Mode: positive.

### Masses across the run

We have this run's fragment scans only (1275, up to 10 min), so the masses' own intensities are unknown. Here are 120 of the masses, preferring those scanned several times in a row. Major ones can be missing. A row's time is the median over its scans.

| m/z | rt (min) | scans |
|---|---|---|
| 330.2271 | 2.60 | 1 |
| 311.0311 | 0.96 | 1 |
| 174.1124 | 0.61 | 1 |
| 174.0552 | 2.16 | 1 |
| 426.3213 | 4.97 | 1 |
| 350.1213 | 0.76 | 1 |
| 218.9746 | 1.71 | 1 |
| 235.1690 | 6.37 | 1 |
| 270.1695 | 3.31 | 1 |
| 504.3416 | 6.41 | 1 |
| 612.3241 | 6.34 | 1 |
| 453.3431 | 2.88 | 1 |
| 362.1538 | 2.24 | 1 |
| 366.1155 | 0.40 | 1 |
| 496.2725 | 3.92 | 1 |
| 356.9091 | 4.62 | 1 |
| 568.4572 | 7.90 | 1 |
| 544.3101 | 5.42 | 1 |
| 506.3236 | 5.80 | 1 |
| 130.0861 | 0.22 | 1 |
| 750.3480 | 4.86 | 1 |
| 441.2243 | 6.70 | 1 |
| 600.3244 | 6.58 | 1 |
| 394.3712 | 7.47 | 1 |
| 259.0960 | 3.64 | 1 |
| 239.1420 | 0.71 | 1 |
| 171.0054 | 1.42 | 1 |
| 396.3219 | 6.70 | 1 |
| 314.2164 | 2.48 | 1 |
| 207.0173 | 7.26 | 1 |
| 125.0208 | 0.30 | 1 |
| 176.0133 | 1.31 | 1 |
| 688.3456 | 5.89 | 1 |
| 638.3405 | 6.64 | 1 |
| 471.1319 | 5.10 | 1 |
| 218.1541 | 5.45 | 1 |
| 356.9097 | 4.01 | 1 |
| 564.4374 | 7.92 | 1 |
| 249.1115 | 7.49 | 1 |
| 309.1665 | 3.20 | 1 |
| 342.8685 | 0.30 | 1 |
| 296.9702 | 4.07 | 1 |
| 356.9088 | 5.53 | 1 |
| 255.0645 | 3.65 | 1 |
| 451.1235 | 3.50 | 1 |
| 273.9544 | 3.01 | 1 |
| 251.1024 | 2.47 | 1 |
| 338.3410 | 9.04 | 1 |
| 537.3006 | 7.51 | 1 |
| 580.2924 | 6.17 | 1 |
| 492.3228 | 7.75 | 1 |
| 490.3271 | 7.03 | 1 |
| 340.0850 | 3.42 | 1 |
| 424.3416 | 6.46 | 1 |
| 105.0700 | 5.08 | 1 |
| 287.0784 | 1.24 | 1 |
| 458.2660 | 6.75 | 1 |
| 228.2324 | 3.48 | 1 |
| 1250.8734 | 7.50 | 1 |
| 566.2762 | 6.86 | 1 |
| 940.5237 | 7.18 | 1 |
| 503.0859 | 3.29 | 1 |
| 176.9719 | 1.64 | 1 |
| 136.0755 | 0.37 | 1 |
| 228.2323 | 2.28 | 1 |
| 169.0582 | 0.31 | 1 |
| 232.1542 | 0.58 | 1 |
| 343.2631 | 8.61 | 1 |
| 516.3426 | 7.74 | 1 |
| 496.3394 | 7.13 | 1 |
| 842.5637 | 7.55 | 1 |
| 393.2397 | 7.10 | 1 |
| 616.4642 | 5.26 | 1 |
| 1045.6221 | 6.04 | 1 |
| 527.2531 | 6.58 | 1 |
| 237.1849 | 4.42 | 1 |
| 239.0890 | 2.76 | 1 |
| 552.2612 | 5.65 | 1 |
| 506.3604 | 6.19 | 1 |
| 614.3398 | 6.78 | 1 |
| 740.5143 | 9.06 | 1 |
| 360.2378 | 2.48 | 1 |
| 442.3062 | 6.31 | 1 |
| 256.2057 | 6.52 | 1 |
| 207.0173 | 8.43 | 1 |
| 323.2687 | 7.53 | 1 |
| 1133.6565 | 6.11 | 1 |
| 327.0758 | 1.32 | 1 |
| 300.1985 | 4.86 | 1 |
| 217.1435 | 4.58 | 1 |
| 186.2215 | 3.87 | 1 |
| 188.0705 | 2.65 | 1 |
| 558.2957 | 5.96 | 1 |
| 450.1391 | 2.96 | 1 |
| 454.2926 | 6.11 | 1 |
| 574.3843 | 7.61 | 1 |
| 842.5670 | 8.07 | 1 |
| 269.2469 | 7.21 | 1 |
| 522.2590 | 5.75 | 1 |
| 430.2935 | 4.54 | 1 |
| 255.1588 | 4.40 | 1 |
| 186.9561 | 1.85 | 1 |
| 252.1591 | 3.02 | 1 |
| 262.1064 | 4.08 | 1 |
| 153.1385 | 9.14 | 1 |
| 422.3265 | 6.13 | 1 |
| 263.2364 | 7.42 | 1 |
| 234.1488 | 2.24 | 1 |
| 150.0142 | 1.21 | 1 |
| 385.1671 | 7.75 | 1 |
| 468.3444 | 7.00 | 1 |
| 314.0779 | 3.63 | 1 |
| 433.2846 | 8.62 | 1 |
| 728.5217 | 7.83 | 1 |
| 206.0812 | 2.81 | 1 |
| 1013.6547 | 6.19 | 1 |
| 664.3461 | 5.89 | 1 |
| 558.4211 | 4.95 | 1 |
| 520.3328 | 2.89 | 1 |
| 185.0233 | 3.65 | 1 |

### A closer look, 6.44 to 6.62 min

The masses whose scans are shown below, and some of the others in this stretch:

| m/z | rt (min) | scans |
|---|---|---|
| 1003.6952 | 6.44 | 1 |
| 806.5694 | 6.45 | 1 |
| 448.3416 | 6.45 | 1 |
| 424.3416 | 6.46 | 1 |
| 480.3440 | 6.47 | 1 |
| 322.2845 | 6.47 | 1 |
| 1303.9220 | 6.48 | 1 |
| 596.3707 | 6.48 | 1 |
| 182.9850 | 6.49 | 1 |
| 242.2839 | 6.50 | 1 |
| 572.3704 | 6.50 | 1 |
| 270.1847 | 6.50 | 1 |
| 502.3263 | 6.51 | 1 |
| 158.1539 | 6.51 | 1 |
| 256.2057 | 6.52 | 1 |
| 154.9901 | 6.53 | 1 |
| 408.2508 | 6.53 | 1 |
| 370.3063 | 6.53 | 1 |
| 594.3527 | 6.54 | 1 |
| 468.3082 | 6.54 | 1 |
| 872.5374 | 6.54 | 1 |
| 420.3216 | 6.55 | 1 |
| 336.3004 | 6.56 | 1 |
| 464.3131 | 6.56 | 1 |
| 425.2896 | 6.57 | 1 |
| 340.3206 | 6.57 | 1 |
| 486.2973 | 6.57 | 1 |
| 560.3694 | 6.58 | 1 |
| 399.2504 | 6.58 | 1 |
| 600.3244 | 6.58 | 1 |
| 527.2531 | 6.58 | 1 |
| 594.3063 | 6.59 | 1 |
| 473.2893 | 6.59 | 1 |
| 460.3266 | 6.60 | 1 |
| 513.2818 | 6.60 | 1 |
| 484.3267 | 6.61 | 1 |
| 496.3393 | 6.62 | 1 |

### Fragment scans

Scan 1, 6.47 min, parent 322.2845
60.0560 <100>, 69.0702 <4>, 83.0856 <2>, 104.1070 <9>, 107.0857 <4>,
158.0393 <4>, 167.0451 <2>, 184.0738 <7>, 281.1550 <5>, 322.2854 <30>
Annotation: Low-mass fragments fit 104.1070 C5H14NO+. Candidate ion formulas, none certain: C19H36N3O+ 0.29.

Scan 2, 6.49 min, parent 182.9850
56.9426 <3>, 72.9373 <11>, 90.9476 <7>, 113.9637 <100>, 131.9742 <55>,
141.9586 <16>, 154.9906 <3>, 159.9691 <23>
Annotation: Reads as inorganic or metal-containing ion. Confidence 0.80.

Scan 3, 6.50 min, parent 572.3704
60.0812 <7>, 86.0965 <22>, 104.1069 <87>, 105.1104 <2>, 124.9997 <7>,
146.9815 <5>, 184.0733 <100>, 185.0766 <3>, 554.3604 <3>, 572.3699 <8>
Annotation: Lipid LPC 22:4 (C30H54NO7P, [M+H]+); chains and positions are not fixed. Confidence 0.97.
Assigned peaks: 572.3699 precursor; 184.0733 C5H15NO4P+; 124.9997 C2H6O4P+; 104.1069 C5H14NO+; 86.0965 C5H12N+; 60.0812 C3H10N+

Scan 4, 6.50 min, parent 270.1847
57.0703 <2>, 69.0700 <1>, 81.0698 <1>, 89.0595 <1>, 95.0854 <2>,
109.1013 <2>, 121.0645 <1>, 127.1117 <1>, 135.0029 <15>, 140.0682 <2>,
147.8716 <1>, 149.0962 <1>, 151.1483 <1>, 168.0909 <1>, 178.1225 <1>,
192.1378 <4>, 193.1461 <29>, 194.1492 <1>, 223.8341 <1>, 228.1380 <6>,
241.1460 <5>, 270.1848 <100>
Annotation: Tentative composition C18H24NO+. A better scan would help confirm this. Confidence 0.82.
Assigned peaks: 270.1848 precursor; 241.1460 C16H19NO+•; 228.1380 C15H18NO+ (loss of C3H6); 193.1461 C12H19NO+•; 192.1378 C12H18NO+ (loss of C6H6); 178.1225 C11H16NO+ (loss of C7H8); 109.1013 C8H13+ (loss of C10H11NO); 95.0854 C7H11+ (loss of C11H13NO); 57.0703 C4H9+

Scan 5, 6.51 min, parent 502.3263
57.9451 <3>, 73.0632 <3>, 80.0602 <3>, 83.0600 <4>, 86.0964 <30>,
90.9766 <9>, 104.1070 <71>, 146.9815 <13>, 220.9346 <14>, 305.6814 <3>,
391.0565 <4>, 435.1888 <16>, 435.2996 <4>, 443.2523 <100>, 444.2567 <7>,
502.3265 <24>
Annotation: C24H50NNaO6P+; most likely C24H50NO6P as [M+Na]+. No structure assigned. Confidence 0.97. Likely class: Glycerophospholipids.
Assigned peaks: 502.3265 precursor; 443.2523 C21H41NaO6P+ (loss of C3H9N); 146.9815 C2H5NaO4P+; 104.1070 C5H14NO+; 86.0964 C5H12N+

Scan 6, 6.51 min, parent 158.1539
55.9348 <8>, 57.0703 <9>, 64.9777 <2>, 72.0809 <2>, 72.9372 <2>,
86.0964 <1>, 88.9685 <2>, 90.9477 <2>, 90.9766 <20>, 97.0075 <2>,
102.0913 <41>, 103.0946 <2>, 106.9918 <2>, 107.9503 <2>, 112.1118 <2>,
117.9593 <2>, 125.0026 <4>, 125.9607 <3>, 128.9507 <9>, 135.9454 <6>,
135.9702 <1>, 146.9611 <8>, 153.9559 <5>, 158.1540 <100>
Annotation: C9H20NO+; most likely C9H19NO as [M+H]+. No structure assigned.

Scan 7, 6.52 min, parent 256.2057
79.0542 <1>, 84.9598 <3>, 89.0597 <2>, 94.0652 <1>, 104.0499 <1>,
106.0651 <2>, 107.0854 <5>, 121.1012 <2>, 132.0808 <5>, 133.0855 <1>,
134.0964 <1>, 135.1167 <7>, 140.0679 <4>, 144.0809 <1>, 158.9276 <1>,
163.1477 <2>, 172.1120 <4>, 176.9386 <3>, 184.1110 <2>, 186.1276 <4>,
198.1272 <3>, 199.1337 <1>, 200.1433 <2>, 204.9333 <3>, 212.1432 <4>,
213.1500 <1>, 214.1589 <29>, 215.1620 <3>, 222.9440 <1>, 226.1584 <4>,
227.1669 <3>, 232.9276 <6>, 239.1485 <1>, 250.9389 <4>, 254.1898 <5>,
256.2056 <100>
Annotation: Tentative composition C18H26N+. Confidence 0.69.
Structure candidates for C18H25N [M+H]+, most likely first: 47% 3,5-diethyl-1-phenyl-2-propyl-2H-pyridine, CCCC1C(CC)=CC(CC)=CN1c1ccccc1; 53% something else
Assigned peaks: 256.2056 precursor; 227.1669 C16H21N+•; 226.1584 C16H20N+ (loss of C2H6); 214.1589 C15H20N+ (loss of C3H6); 212.1432 C15H18N+ (loss of C3H8); 200.1433 C14H18N+ (loss of C4H8); 198.1272 C14H16N+ (loss of C4H10); 186.1276 C13H16N+ (loss of C5H10); 172.1120 C12H14N+ (loss of C6H12); 163.1477 C12H19+ (loss of C6H7N); 135.1167 C10H15+ (loss of C8H11N); 134.0964 C9H12N+ (loss of C9H14); 132.0808 C9H10N+ (loss of C9H16); 121.1012 C9H13+ (loss of C9H13N); 107.0854 C8H11+ (loss of C10H15N); 106.0651 C7H8N+ (loss of C11H18); 104.0499 C7H6N+ (loss of C11H20)

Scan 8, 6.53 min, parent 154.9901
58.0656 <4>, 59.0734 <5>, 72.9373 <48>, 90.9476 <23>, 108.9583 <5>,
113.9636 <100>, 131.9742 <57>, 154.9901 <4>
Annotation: Reads as inorganic or metal-containing ion. Confidence 0.80.

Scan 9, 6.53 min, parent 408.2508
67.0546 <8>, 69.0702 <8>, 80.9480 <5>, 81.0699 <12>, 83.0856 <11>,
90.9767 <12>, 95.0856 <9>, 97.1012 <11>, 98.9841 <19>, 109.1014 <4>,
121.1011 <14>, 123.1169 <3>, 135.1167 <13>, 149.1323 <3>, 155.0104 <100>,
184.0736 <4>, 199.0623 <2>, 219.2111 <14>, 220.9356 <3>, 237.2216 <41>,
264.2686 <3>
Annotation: Low-mass fragments fit 135.1167 C10H15+, 121.1011 C9H13+, 97.1012 C7H13+, 95.0856 C7H11+, 83.0856 C6H11+, 81.0699 C6H9+, 69.0702 C5H9+, 67.0546 C5H7+. Candidate ion formulas, none certain: C19H39NO6P+ 0.19.

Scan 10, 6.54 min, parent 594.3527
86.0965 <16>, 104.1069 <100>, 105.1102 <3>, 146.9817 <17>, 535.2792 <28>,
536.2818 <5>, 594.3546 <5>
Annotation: Appears at about the same time as scan 3, and the two masses fit one molecule, C30H54NO7P, as [M+H]+ there and [M+Na]+ here. A weak lead: LPC 22:4, C30H54NO7P, [M+Na]+. Confidence 0.62.
Assigned peaks: 594.3546 precursor; 535.2792 C27H45NaO7P+ (loss of C3H9N); 146.9817 C2H5NaO4P+; 104.1069 C5H14NO+; 86.0965 C5H12N+

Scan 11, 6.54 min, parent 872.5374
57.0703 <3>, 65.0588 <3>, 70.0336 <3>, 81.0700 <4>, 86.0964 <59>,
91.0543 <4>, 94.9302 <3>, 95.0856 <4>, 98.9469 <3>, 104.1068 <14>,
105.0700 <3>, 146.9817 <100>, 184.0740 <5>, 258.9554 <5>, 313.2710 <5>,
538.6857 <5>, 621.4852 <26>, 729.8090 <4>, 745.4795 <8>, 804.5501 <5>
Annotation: Low-mass fragments fit 104.1068 C5H14NO+, 86.0964 C5H12N+.

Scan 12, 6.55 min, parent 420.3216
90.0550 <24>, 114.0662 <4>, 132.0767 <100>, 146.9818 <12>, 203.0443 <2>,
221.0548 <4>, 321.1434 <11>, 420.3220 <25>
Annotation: Candidate ion formulas, none certain: C24H42N3O3+ 0.77. The first would be C24H41N3O3 as [M+H]+. If C24H42N3O3+: fragments: 132.0767 C4H10N3O2+, 90.0550 C3H8NO2+.

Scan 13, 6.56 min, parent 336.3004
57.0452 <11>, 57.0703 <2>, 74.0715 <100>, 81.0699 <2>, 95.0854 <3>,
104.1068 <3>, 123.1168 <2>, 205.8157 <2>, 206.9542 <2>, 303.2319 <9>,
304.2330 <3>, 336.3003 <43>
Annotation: Tentative composition C20H38N3O+. Confidence 0.67.
Assigned peaks: 336.3003 precursor; 57.0452 C2H5N2+

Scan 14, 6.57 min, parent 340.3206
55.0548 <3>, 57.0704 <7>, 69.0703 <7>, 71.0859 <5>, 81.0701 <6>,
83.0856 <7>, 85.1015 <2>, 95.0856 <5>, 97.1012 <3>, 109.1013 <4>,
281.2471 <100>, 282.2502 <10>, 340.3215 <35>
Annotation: Likely the lipid FA 16:1 ester of choline (C21H42NO2, [M]+). Confidence 0.74.
Assigned peaks: 340.3215 precursor; 281.2471 C18H33O2+ (loss of C3H9N); 109.1013 C8H13+; 95.0856 C7H11+; 83.0856 C6H11+; 81.0701 C6H9+; 71.0859 C5H11+; 69.0703 C5H9+; 57.0704 C4H9+

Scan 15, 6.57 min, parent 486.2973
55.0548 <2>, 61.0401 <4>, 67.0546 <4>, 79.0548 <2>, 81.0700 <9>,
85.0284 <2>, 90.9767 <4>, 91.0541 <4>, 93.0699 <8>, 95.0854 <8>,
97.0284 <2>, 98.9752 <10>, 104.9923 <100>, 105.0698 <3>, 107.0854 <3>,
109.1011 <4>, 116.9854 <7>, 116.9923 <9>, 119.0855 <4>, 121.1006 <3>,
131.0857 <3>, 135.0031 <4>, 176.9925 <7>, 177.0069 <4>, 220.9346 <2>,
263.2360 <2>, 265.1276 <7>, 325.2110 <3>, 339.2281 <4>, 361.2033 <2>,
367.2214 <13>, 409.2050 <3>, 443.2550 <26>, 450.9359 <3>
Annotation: Low-mass fragments fit 95.0854 C7H11+, 93.0699 C7H9+, 81.0700 C6H9+.

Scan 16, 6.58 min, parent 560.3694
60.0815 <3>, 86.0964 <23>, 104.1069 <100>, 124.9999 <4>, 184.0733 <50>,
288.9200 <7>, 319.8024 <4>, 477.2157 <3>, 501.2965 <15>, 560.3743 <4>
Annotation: C29H55NO7P+; most likely C29H54NO7P as [M+H]+. No structure assigned. Confidence 0.70. Likely class: Glycerophospholipids.
Assigned peaks: 560.3743 precursor; 501.2965 C26H46O7P+ (loss of C3H9N); 184.0733 C5H15NO4P+; 124.9999 C2H6O4P+; 104.1069 C5H14NO+; 86.0964 C5H12N+

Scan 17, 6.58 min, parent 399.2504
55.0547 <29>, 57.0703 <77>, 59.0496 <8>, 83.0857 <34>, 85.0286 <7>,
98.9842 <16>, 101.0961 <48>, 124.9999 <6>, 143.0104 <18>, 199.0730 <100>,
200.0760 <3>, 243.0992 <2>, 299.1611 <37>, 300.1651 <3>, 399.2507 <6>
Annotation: Likely Tri(butoxyethyl)phosphate, CCCCOCCOP(=O)(OCCOCCCC)OCCOCCCC (C18H39O7P, [M+H]+). Confidence 0.86. Likely class: Organic phosphoric acids and derivatives.
Structure candidates for C18H39O7P [M+H]+, most likely first: 86% Tri(butoxyethyl)phosphate, CCCCOCCOP(=O)(OCCOCCCC)OCCOCCCC; 14% something else
Assigned peaks: 399.2507 precursor; 299.1611 C12H28O6P+ from *OP(=O)(OCCOCCCC)OCCOCCCC; 199.0730 C6H16O5P+; 143.0104 C2H8O5P+; 124.9999 C2H6O4P+; 101.0961 C6H13O+ from *CCOCCCC; 98.9842 H4O4P+; 85.0286 C4H5O2+; 83.0857 C6H11+; 59.0496 C3H7O+; 57.0703 C4H9+ from *CCCC; 55.0547 C4H7+

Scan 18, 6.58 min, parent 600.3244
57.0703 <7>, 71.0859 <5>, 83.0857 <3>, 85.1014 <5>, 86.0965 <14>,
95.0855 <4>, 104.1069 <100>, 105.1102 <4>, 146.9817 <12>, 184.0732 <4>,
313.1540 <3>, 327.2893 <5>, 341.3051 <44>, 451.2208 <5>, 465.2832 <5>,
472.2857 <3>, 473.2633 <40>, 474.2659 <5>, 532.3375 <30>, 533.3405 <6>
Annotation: Low-mass fragments fit 104.1069 C5H14NO+, 86.0965 C5H12N+, 85.1014 C6H13+, 71.0859 C5H11+, 57.0703 C4H9+.

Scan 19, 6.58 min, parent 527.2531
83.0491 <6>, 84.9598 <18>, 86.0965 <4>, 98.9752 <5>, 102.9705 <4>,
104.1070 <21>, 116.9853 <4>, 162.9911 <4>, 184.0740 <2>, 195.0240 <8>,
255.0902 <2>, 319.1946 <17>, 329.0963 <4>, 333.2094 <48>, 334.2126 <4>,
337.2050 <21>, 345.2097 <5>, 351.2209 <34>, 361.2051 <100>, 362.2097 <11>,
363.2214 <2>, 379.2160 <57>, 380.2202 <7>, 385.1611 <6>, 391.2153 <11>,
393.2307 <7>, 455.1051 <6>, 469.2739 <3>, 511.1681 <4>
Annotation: Precursor loses C6H8O6 to 351.2209. Low-mass fragments fit 104.1070 C5H14NO+, 83.0491 C5H7O+. Candidate ion formulas, none certain: C24H39N4O7S+ 0.10.

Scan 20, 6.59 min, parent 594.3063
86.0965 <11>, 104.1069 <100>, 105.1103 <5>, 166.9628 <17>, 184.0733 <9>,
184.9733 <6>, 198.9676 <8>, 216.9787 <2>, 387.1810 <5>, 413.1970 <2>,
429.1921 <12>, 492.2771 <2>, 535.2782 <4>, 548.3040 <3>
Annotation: Low-mass fragments fit 104.1069 C5H14NO+, 86.0965 C5H12N+.

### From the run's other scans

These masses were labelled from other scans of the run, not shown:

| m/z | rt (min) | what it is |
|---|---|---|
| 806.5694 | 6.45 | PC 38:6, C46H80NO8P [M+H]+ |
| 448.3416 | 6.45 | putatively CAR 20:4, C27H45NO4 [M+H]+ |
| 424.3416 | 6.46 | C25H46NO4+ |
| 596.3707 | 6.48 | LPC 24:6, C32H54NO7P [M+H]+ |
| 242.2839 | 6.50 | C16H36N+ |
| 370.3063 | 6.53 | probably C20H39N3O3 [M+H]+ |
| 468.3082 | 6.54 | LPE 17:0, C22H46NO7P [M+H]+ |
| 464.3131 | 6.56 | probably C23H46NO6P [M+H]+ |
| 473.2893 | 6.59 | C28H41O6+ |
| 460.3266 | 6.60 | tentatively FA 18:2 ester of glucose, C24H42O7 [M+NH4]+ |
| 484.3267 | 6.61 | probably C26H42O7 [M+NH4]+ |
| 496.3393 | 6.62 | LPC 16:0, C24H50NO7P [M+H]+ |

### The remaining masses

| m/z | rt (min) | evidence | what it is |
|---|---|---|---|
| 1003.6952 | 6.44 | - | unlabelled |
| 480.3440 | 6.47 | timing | probably [M+H]+ of the molecule that gives 502.3263 (C24H50NO6P) |
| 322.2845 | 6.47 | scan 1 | unlabelled |
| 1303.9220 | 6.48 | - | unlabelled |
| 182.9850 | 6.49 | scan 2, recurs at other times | probably an inorganic or metal-containing ion (perhaps background, or a peak's tail) |
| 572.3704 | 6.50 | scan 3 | LPC 22:4, C30H54NO7P [M+H]+ |
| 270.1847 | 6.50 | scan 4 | tentatively C18H24NO+ |
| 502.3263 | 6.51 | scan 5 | probably C24H50NO6P [M+Na]+ |
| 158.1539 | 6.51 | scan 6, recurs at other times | probably C9H19NO [M+H]+ (perhaps background, or a peak's tail) |
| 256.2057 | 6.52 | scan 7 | tentatively C18H26N+ |
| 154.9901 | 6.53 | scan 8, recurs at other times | probably an inorganic or metal-containing ion (perhaps background, or a peak's tail) |
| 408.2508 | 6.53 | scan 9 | unlabelled |
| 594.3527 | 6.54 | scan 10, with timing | probably [M+Na]+ of the molecule that gives 572.3704 (LPC 22:4) |
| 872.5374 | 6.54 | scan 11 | unlabelled |
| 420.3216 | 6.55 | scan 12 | unlabelled |
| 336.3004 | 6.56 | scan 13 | tentatively C20H38N3O+ |
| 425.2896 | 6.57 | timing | probably [M+H-H2O]+ of the molecule that gives 460.3266 (tentatively FA 18:2 ester of glucose) |
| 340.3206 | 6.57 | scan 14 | likely FA 16:1 ester of choline, C21H42NO2 [M]+ |
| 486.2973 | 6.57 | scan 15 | unlabelled |
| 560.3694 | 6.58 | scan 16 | probably C29H54NO7P [M+H]+ |
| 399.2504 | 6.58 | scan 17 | likely Tri(butoxyethyl)phosphate, C18H39O7P [M+H]+, usually a lab contaminant |
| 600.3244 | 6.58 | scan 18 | unlabelled |
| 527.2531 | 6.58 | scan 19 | unlabelled |
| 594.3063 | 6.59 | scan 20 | unlabelled |
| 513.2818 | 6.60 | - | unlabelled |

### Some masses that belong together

- At 6.50 min, 2 masses probably come from one molecule, LPC 22:4 (C30H54NO7P): 572.3704 [M+H]+ and 594.3527 [M+Na]+.
- At 6.51 min, 2 masses probably come from one molecule, C24H50NO6P: 502.3263 [M+Na]+ and 480.3440 [M+H]+.
- At 6.60 min, 2 masses probably come from one molecule, tentatively FA 18:2 ester of glucose (C24H42O7): 460.3266 [M+NH4]+ and 425.2896 [M+H-H2O]+.